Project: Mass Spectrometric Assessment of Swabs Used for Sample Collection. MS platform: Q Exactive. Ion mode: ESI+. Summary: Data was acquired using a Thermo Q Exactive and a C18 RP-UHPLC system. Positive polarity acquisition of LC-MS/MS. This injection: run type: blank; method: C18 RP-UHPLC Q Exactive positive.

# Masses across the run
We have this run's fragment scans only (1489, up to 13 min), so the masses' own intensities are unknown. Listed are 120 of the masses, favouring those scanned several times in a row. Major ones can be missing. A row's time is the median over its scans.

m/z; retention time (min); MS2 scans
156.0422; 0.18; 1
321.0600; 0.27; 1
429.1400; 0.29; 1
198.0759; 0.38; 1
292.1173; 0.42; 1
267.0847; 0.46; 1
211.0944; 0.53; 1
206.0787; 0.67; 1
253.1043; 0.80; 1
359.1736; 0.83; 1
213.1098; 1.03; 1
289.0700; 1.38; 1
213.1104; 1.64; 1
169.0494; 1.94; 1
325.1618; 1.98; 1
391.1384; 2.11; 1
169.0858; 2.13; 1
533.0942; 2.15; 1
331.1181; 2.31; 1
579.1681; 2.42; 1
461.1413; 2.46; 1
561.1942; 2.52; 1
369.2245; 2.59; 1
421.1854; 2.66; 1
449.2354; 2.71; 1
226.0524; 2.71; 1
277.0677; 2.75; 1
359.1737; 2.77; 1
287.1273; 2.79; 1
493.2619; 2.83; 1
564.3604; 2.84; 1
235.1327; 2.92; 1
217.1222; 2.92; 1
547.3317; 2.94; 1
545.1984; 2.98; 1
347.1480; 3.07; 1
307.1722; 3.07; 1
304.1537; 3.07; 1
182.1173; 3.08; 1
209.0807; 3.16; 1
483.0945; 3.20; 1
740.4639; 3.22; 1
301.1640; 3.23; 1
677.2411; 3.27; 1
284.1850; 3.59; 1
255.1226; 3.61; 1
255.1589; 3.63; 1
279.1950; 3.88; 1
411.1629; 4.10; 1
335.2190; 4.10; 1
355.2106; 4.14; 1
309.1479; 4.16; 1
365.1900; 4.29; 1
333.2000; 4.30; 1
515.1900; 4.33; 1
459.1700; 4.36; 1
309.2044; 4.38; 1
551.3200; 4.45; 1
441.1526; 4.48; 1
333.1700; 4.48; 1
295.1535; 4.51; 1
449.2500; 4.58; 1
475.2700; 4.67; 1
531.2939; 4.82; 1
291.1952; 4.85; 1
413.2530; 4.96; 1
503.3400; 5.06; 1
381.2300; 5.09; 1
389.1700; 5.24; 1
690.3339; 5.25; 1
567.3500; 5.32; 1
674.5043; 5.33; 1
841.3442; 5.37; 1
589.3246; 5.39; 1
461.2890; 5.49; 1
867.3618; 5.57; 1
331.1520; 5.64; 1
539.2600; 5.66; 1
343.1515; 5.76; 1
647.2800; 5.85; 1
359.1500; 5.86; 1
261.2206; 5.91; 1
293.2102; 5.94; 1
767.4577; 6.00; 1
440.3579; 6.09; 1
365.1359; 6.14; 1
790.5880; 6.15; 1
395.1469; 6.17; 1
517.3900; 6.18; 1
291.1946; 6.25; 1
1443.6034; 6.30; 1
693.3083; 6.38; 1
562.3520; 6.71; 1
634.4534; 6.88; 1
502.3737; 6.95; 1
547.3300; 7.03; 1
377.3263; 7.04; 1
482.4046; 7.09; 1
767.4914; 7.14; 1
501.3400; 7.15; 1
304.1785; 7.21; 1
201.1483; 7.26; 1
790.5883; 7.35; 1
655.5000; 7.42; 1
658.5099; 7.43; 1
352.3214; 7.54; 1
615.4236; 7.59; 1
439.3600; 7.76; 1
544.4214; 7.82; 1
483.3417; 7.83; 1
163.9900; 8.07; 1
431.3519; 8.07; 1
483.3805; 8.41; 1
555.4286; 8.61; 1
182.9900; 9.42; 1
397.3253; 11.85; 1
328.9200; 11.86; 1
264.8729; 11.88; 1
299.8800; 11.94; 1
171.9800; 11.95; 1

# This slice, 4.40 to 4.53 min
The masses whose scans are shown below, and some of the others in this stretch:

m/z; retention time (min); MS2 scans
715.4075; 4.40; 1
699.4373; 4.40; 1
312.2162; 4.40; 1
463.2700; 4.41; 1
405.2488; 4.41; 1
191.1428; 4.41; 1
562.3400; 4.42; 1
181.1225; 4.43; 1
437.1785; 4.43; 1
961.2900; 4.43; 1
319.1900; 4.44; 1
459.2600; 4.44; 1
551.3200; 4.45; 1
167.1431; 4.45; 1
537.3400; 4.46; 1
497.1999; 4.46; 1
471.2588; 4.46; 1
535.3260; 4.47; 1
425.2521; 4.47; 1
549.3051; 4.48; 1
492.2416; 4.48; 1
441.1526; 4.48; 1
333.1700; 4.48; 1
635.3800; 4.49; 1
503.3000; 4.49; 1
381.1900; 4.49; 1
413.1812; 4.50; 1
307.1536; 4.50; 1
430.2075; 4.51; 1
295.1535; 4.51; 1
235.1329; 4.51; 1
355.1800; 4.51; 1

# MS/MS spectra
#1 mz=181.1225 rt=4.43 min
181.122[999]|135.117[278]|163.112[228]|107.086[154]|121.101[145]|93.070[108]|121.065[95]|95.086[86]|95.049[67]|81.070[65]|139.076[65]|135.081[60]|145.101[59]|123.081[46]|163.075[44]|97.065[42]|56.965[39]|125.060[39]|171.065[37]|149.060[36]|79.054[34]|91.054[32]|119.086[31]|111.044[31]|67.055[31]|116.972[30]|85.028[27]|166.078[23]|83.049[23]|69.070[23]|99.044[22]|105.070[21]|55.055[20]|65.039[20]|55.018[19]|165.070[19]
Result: Tentative: Dihydroactinidiolide (C11H16O2, [M+H]+), CC1(C)CCCC2(C)OC(=O)C=C12, or a close isomer. Class: Organoheterocyclic compounds / Benzofurans.
Peaks: 181.122 = C11H17O2+ (precursor); 163.112 = C11H15O+; 145.101 = C11H13+; 139.076 = C8H11O2+; 135.117 = C10H15+; 125.060 = C7H9O2+; 123.081 = C8H11O+; 121.101 = C9H13+; 121.065 = C8H9O+; 119.086 = C9H11+; 111.044 = C6H7O2+; 107.086 = C8H11+; 105.070 = C8H9+; 97.065 = C6H9O+; 95.086 = C7H11+; 93.070 = C7H9+; 91.054 = C7H7+; 81.070 = C6H9+; 79.054 = C6H7+; 69.070 = C5H9+; 67.055 = C5H7+; 55.055 = C4H7+

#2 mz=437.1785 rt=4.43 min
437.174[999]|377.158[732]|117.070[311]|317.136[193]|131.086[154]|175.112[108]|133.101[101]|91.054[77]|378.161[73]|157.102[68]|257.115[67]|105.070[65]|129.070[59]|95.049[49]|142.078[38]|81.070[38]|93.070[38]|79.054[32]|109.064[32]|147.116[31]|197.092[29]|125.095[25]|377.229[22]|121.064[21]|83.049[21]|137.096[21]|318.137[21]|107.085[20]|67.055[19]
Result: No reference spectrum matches. Candidate ion formulas, none certain: C20H30NaO9+ 0.17. Neutral losses: C2H4O2 to 377.158. Fragments with one fitting formula: 157.102 C12H13+, 133.101 C10H13+, 131.086 C10H11+, 129.070 C10H9+, 117.070 C9H9+, 105.070 C8H9+, 95.049 C6H7O+, 93.070 C7H9+, 91.054 C7H7+, 81.070 C6H9+.

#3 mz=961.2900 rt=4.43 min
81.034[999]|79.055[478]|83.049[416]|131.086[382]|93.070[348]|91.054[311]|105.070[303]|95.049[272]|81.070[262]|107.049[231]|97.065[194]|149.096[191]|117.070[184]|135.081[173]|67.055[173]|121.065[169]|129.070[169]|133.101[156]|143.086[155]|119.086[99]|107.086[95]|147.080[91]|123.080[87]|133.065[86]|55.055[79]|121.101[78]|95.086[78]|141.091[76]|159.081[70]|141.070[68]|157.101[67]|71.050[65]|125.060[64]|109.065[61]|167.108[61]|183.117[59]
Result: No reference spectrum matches. No formula scored well. Fragments with one fitting formula: 167.108 C10H15O2+, 157.101 C12H13+, 149.096 C10H13O+, 143.086 C11H11+, 141.070 C11H9+, 133.101 C10H13+, 131.086 C10H11+, 129.070 C10H9+, 121.101 C9H13+, 119.086 C9H11+, 117.070 C9H9+, 107.086 C8H11+, 105.070 C8H9+, 95.086 C7H11+, 95.049 C6H7O+, 93.070 C7H9+, 91.054 C7H7+, 83.049 C5H7O+, 81.070 C6H9+, 81.034 C5H5O+, 79.055 C6H7+, 71.050 C4H7O+, 67.055 C5H7+, 55.055 C4H7+.

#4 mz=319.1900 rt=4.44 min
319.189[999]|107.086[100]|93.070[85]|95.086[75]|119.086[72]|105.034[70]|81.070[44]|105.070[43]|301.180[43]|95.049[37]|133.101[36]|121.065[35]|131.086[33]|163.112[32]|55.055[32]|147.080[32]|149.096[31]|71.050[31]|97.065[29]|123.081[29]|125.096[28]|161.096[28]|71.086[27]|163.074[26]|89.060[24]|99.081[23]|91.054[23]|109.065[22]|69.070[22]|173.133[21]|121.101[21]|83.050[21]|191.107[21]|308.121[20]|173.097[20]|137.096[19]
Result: Composition C19H27O4+; not identified further.
Peaks: 319.189 = C19H27O4+ (precursor); 301.180 = C19H25O3+; 191.107 = C12H15O2+; 173.133 = C13H17+; 173.097 = C12H13O+; 163.112 = C11H15O+; 161.096 = C11H13O+; 149.096 = C10H13O+; 147.080 = C10H11O+; 137.096 = C9H13O+; 133.101 = C10H13+; 131.086 = C10H11+; 125.096 = C8H13O+; 123.081 = C8H11O+; 121.101 = C9H13+; 121.065 = C8H9O+; 119.086 = C9H11+; 109.065 = C7H9O+; 107.086 = C8H11+; 105.070 = C8H9+; 105.034 = C7H5O+; 99.081 = C6H11O+; 97.065 = C6H9O+; 95.086 = C7H11+; 95.049 = C6H7O+; 93.070 = C7H9+; 91.054 = C7H7+; 83.050 = C5H7O+; 81.070 = C6H9+; 71.086 = C5H11+; 71.050 = C4H7O+; 69.070 = C5H9+; 55.055 = C4H7+

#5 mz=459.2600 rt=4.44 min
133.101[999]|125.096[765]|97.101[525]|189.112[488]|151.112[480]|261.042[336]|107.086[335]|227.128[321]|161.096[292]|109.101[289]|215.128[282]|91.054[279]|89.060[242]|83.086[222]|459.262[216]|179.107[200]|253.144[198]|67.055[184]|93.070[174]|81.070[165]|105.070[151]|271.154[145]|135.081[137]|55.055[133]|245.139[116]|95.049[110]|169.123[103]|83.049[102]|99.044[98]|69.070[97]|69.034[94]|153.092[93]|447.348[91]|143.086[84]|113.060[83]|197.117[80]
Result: Ion formula probably C23H39O9+.
Peaks: 459.262 = C23H39O9+ (precursor); 271.154 = C14H23O5+; 253.144 = C14H21O4+; 245.139 = C12H21O5+; 227.128 = C12H19O4+; 215.128 = C11H19O4+; 197.117 = C11H17O3+; 189.112 = C9H17O4+; 179.107 = C11H15O2+; 169.123 = C10H17O2+; 161.096 = C11H13O+; 153.092 = C9H13O2+; 151.112 = C10H15O+; 143.086 = C11H11+; 135.081 = C9H11O+; 133.101 = C10H13+; 125.096 = C8H13O+; 113.060 = C6H9O2+; 109.101 = C8H13+; 107.086 = C8H11+; 105.070 = C8H9+; 99.044 = C5H7O2+; 97.101 = C7H13+; 95.049 = C6H7O+; 93.070 = C7H9+; 91.054 = C7H7+; 89.060 = C4H9O2+; 83.086 = C6H11+; 83.049 = C5H7O+; 81.070 = C6H9+; 69.070 = C5H9+; 69.034 = C4H5O+; 67.055 = C5H7+; 55.055 = C4H7+

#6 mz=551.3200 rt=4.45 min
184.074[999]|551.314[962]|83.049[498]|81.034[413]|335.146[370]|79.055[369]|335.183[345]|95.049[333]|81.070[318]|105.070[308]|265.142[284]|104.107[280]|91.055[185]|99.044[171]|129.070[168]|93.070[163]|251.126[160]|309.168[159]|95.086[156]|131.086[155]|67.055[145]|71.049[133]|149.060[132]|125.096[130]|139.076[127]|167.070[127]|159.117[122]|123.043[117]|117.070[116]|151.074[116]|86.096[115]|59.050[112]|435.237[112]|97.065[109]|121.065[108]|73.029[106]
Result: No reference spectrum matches. No formula scored well. Fragments with one fitting formula: 159.117 C12H15+, 139.076 C8H11O2+, 131.086 C10H11+, 129.070 C10H9+, 125.096 C8H13O+, 117.070 C9H9+, 105.070 C8H9+, 104.107 C5H14NO+, 99.044 C5H7O2+, 97.065 C6H9O+, 95.086 C7H11+, 95.049 C6H7O+, 93.070 C7H9+, 91.055 C7H7+, 86.096 C5H12N+, 83.049 C5H7O+, 81.070 C6H9+, 81.034 C5H5O+, 79.055 C6H7+, 73.029 C3H5O2+, 71.049 C4H7O+, 67.055 C5H7+, 59.050 C3H7O+.

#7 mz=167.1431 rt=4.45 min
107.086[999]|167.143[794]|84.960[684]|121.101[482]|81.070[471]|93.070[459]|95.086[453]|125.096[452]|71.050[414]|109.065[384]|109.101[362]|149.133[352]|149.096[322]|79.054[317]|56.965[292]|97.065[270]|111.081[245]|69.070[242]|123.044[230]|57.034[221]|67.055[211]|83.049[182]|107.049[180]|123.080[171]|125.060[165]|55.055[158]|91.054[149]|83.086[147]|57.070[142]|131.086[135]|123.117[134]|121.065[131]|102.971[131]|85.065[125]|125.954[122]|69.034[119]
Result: Likely formula C11H18O ([M+H]+, ion C11H19O+).
Peaks: 167.143 = C11H19O+ (precursor); 149.133 = C11H17+; 125.096 = C8H13O+; 123.117 = C9H15+; 123.080 = C8H11O+; 121.101 = C9H13+; 111.081 = C7H11O+; 109.101 = C8H13+; 109.065 = C7H9O+; 107.086 = C8H11+; 97.065 = C6H9O+; 95.086 = C7H11+; 93.070 = C7H9+; 91.054 = C7H7+; 85.065 = C5H9O+; 83.086 = C6H11+; 83.049 = C5H7O+; 81.070 = C6H9+; 79.054 = C6H7+; 71.050 = C4H7O+; 69.070 = C5H9+; 69.034 = C4H5O+; 67.055 = C5H7+; 57.070 = C4H9+; 57.034 = C3H5O+; 55.055 = C4H7+
Structure candidates for C11H18O [M+H]+, most likely first: Nopol, CC1(C)C2CC=C(CCO)C1C2: 0.12; not listed: 0.88

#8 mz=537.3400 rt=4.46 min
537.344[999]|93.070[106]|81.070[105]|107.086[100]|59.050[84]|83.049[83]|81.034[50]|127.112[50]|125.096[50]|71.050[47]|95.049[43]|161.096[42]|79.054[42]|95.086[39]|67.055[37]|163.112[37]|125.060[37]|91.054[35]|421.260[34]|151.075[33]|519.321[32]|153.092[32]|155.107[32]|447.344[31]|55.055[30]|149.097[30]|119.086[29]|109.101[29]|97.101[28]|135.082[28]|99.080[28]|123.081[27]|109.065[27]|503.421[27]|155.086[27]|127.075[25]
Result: Ion formula probably C30H49O8+. Another ion of the same compound would help confirm this.
Peaks: 537.344 = C30H49O8+ (precursor); 421.260 = C24H37O6+; 163.112 = C11H15O+; 161.096 = C11H13O+; 155.107 = C9H15O2+; 155.086 = C12H11+; 153.092 = C9H13O2+; 151.075 = C9H11O2+; 149.097 = C10H13O+; 127.112 = C8H15O+; 127.075 = C7H11O2+; 125.096 = C8H13O+; 125.060 = C7H9O2+; 123.081 = C8H11O+; 119.086 = C9H11+; 109.101 = C8H13+; 109.065 = C7H9O+; 107.086 = C8H11+; 99.080 = C6H11O+; 97.101 = C7H13+; 95.086 = C7H11+; 95.049 = C6H7O+; 93.070 = C7H9+; 91.054 = C7H7+; 83.049 = C5H7O+; 81.070 = C6H9+; 81.034 = C5H5O+; 79.054 = C6H7+; 71.050 = C4H7O+; 67.055 = C5H7+; 59.050 = C3H7O+; 55.055 = C4H7+

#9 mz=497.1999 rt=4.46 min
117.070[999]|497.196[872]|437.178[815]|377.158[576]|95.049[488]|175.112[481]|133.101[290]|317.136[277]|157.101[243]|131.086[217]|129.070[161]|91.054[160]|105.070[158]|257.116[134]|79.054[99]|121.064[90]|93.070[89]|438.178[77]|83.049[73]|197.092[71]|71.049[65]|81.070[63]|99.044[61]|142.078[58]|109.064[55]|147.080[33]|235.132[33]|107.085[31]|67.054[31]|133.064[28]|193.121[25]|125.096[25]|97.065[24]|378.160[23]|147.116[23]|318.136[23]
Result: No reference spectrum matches. No formula scored well. Neutral losses: C2H4O2 to 437.178, C6H12O6 to 317.136. Fragments with one fitting formula: 157.101 C12H13+, 133.101 C10H13+, 131.086 C10H11+, 129.070 C10H9+, 117.070 C9H9+, 105.070 C8H9+, 95.049 C6H7O+, 93.070 C7H9+, 91.054 C7H7+, 81.070 C6H9+, 79.054 C6H7+.

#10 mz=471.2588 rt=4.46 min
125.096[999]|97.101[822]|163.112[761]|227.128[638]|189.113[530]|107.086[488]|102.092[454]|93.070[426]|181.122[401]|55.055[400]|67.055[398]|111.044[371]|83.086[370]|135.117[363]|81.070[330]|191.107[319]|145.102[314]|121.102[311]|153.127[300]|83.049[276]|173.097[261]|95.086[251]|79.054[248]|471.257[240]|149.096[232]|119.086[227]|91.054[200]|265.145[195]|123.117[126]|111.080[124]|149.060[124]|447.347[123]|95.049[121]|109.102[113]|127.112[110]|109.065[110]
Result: Ion formula probably C24H39O9+.
Peaks: 471.257 = C24H39O9+ (precursor); 265.145 = C15H21O4+; 227.128 = C12H19O4+; 191.107 = C12H15O2+; 189.113 = C9H17O4+; 181.122 = C11H17O2+; 173.097 = C12H13O+; 163.112 = C11H15O+; 153.127 = C10H17O+; 149.096 = C10H13O+; 149.060 = C9H9O2+; 145.102 = C11H13+; 135.117 = C10H15+; 127.112 = C8H15O+; 125.096 = C8H13O+; 123.117 = C9H15+; 121.102 = C9H13+; 119.086 = C9H11+; 111.080 = C7H11O+; 111.044 = C6H7O2+; 109.102 = C8H13+; 109.065 = C7H9O+; 107.086 = C8H11+; 97.101 = C7H13+; 95.086 = C7H11+; 95.049 = C6H7O+; 93.070 = C7H9+; 91.054 = C7H7+; 83.086 = C6H11+; 83.049 = C5H7O+; 81.070 = C6H9+; 79.054 = C6H7+; 67.055 = C5H7+; 55.055 = C4H7+

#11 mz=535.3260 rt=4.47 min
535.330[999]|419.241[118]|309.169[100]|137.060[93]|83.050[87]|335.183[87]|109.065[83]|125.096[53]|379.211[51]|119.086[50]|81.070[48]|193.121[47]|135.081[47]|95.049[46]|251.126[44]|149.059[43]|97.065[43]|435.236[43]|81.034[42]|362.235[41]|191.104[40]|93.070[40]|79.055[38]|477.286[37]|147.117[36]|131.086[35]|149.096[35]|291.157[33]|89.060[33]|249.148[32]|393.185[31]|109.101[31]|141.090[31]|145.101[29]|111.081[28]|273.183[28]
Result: Ion formula probably C30H47O8+.
Peaks: 535.330 = C30H47O8+ (precursor); 477.286 = C27H41O7+; 435.236 = C24H35O7+; 419.241 = C24H35O6+; 379.211 = C21H31O6+; 309.169 = C17H25O5+; 249.148 = C15H21O3+; 149.096 = C10H13O+; 149.059 = C9H9O2+; 147.117 = C11H15+; 145.101 = C11H13+; 141.090 = C8H13O2+; 137.060 = C8H9O2+; 135.081 = C9H11O+; 131.086 = C10H11+; 125.096 = C8H13O+; 119.086 = C9H11+; 111.081 = C7H11O+; 109.101 = C8H13+; 109.065 = C7H9O+; 97.065 = C6H9O+; 95.049 = C6H7O+; 93.070 = C7H9+; 83.050 = C5H7O+; 81.070 = C6H9+; 81.034 = C5H5O+; 79.055 = C6H7+

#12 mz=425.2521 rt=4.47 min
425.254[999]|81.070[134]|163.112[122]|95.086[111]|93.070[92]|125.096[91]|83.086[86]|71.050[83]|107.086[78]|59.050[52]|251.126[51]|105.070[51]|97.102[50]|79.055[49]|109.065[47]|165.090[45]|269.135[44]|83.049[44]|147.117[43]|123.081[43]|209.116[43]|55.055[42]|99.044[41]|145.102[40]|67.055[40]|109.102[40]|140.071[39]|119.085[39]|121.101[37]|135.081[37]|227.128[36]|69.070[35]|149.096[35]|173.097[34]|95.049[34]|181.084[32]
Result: Precursor ion composition C23H37O7+; no structure assigned.
Peaks: 425.254 = C23H37O7+ (precursor); 227.128 = C12H19O4+; 173.097 = C12H13O+; 165.090 = C10H13O2+; 163.112 = C11H15O+; 149.096 = C10H13O+; 147.117 = C11H15+; 145.102 = C11H13+; 135.081 = C9H11O+; 125.096 = C8H13O+; 123.081 = C8H11O+; 121.101 = C9H13+; 119.085 = C9H11+; 109.102 = C8H13+; 109.065 = C7H9O+; 107.086 = C8H11+; 105.070 = C8H9+; 99.044 = C5H7O2+; 97.102 = C7H13+; 95.086 = C7H11+; 95.049 = C6H7O+; 93.070 = C7H9+; 83.086 = C6H11+; 83.049 = C5H7O+; 81.070 = C6H9+; 79.055 = C6H7+; 71.050 = C4H7O+; 69.070 = C5H9+; 67.055 = C5H7+; 59.050 = C3H7O+; 55.055 = C4H7+

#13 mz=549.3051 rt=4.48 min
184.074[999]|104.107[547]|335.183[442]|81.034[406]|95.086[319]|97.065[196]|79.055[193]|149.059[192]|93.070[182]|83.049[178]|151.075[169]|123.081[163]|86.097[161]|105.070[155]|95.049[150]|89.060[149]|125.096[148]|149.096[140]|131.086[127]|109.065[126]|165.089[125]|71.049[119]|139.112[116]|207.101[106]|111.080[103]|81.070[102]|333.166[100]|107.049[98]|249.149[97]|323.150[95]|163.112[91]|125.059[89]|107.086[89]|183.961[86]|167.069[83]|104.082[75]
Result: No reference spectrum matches. No formula scored well. Fragments with one fitting formula: 163.112 C11H15O+, 131.086 C10H11+, 123.081 C8H11O+, 109.065 C7H9O+, 107.086 C8H11+, 107.049 C7H7O+, 105.070 C8H9+, 104.107 C5H14NO+, 104.082 C3H10N3O+, 97.065 C6H9O+, 95.086 C7H11+, 93.070 C7H9+, 89.060 C4H9O2+, 86.097 C5H12N+, 83.049 C5H7O+, 81.070 C6H9+, 81.034 C5H5O+, 79.055 C6H7+, 71.049 C4H7O+.

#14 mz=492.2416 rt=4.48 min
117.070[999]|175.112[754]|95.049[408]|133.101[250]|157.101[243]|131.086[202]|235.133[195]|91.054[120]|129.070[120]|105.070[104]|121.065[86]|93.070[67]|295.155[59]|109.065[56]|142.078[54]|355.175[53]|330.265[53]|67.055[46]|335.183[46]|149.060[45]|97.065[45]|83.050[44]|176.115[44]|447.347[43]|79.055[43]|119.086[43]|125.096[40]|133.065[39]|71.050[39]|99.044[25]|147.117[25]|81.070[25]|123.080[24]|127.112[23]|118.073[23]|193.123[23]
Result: Likely formula C22H34O11 ([M+NH4]+, ion C22H38NO11+).
Peaks: 355.175 = C18H27O7+; 330.265 = C18H36NO4+; 295.155 = C16H23O5+; 235.133 = C14H19O3+; 175.112 = C12H15O+; 157.101 = C12H13+; 149.060 = C9H9O2+; 133.101 = C10H13+; 131.086 = C10H11+; 129.070 = C10H9+; 125.096 = C8H13O+; 121.065 = C8H9O+; 119.086 = C9H11+; 117.070 = C9H9+; 109.065 = C7H9O+; 105.070 = C8H9+; 97.065 = C6H9O+; 95.049 = C6H7O+; 93.070 = C7H9+; 91.054 = C7H7+; 83.050 = C5H7O+; 79.055 = C6H7+; 67.055 = C5H7+

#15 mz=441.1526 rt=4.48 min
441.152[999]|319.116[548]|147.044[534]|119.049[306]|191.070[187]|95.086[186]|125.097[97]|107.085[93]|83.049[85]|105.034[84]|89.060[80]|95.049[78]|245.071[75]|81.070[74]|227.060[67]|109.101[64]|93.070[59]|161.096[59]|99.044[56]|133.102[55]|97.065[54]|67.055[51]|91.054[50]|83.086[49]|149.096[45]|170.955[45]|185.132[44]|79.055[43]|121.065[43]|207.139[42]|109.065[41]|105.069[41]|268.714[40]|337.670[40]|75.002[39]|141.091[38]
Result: Likely formula C22H26O8 ([M+Na]+, ion C22H26NaO8+).
Peaks: 441.152 = C22H26NaO8+ (precursor); 319.116 = C15H20NaO6+; 207.139 = C13H19O2+; 191.070 = C11H11O3+; 185.132 = C14H17+; 161.096 = C11H13O+; 149.096 = C10H13O+; 147.044 = C9H7O2+; 141.091 = C8H13O2+; 133.102 = C10H13+; 125.097 = C8H13O+; 121.065 = C8H9O+; 119.049 = C8H7O+; 109.101 = C8H13+; 109.065 = C7H9O+; 107.085 = C8H11+; 105.069 = C8H9+; 105.034 = C7H5O+; 99.044 = C5H7O2+; 97.065 = C6H9O+; 95.086 = C7H11+; 95.049 = C6H7O+; 93.070 = C7H9+; 91.054 = C7H7+; 89.060 = C4H9O2+; 83.086 = C6H11+; 83.049 = C5H7O+; 81.070 = C6H9+; 79.055 = C6H7+; 67.055 = C5H7+

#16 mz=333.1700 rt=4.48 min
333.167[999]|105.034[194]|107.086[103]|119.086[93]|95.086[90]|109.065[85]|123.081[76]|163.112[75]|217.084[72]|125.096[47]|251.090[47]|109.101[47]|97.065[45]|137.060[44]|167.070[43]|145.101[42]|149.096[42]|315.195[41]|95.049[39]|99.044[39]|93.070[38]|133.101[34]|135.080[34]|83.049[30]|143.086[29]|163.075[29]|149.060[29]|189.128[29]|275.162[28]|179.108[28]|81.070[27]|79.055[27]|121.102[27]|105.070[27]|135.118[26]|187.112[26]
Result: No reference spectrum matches. Candidate ion formulas, none certain: C19H25O5+ 0.50. Neutral losses: C6H10O4 to 187.112. Fragments with one fitting formula: 163.112 C11H15O+, 149.096 C10H13O+, 145.101 C11H13+, 143.086 C11H11+, 135.118 C10H15+, 133.101 C10H13+, 125.096 C8H13O+, 123.081 C8H11O+, 121.102 C9H13+, 119.086 C9H11+, 109.101 C8H13+, 109.065 C7H9O+, 107.086 C8H11+, 105.070 C8H9+, 99.044 C5H7O2+, 97.065 C6H9O+, 95.086 C7H11+, 93.070 C7H9+, 83.049 C5H7O+, 81.070 C6H9+, 79.055 C6H7+.

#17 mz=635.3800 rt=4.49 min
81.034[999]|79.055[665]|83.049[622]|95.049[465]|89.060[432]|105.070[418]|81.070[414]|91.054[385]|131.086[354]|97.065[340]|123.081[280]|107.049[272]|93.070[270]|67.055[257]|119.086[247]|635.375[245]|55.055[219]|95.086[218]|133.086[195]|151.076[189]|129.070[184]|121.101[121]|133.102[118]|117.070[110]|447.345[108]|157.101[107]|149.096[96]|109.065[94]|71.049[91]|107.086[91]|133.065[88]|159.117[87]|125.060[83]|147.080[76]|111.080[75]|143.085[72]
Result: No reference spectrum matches. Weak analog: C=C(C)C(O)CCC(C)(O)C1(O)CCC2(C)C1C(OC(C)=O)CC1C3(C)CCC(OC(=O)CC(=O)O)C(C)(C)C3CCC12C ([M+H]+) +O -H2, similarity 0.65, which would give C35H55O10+. Candidate ion formulas, none certain: C35H55O10+ 0.30. Fragments with one fitting formula: 159.117 C12H15+, 157.101 C12H13+, 143.085 C11H11+, 133.102 C10H13+, 133.086 C6H13O3+, 131.086 C10H11+, 129.070 C10H9+, 123.081 C8H11O+, 121.101 C9H13+, 119.086 C9H11+, 117.070 C9H9+, 109.065 C7H9O+, 107.086 C8H11+, 107.049 C7H7O+, 105.070 C8H9+, 97.065 C6H9O+, 95.086 C7H11+, 95.049 C6H7O+, 93.070 C7H9+, 91.054 C7H7+, 89.060 C4H9O2+, 83.049 C5H7O+, 81.070 C6H9+, 81.034 C5H5O+, 79.055 C6H7+, 71.049 C4H7O+, 67.055 C5H7+, 55.055 C4H7+.

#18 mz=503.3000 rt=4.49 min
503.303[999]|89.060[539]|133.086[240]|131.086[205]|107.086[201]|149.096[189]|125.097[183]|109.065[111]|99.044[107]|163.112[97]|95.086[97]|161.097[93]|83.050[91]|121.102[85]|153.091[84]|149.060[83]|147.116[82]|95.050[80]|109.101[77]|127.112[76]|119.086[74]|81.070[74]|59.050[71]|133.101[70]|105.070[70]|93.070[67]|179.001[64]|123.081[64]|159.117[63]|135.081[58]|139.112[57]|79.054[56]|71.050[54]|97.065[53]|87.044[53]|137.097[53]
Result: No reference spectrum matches. Candidate ion formulas, none certain: C29H43O7+ 0.83. The first would be C29H42O7 as [M+H]+. Under C29H43O7+: assigned product ions: 163.112 C11H15O+, 161.097 C11H13O+, 159.117 C12H15+, 153.091 C9H13O2+, 149.096 C10H13O+, 149.060 C9H9O2+, 147.116 C11H15+, 139.112 C9H15O+, 135.081 C9H11O+, 133.101 C10H13+, 131.086 C10H11+, 127.112 C8H15O+, 125.097 C8H13O+, 123.081 C8H11O+, 121.102 C9H13+, 119.086 C9H11+, 109.101 C8H13+, 109.065 C7H9O+, 107.086 C8H11+, 105.070 C8H9+, 99.044 C5H7O2+, 97.065 C6H9O+, 95.086 C7H11+, 95.050 C6H7O+, 93.070 C7H9+, 87.044 C4H7O2+, 83.050 C5H7O+, 81.070 C6H9+, 79.054 C6H7+, 71.050 C4H7O+, 59.050 C3H7O+.

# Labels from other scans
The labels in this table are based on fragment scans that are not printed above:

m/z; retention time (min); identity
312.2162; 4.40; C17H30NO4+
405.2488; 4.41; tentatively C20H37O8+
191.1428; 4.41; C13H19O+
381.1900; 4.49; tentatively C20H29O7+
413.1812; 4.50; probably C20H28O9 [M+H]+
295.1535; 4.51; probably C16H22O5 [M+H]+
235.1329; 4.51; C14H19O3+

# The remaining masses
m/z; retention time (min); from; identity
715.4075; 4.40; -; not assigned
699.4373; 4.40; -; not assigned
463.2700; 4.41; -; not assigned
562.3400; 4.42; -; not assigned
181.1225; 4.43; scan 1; tentatively Dihydroactinidiolide or an isomer, C11H16O2 [M+H]+
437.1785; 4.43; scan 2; not assigned
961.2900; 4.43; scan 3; not assigned
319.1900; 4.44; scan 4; C19H27O4+
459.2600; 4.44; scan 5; tentatively C23H39O9+
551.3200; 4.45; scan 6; not assigned
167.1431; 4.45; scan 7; probably C11H18O [M+H]+
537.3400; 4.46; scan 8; tentatively C30H49O8+
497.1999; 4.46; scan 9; not assigned
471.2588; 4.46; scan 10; tentatively C24H39O9+
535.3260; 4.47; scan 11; tentatively C30H47O8+
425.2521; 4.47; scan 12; C23H37O7+
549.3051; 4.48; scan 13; not assigned
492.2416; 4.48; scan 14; probably C22H34O11 [M+NH4]+
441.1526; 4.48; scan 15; probably C22H26O8 [M+Na]+
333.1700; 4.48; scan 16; not assigned
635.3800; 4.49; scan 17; not assigned
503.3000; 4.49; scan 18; not assigned
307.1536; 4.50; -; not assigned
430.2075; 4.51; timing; probably [M+NH4]+ of the molecule that gives 413.1812 (C20H28O9)
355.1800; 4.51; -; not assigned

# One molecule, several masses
- At 4.50 min, 2 masses probably come from one molecule, C20H28O9: 413.1812 [M+H]+ and 430.2075 [M+NH4]+.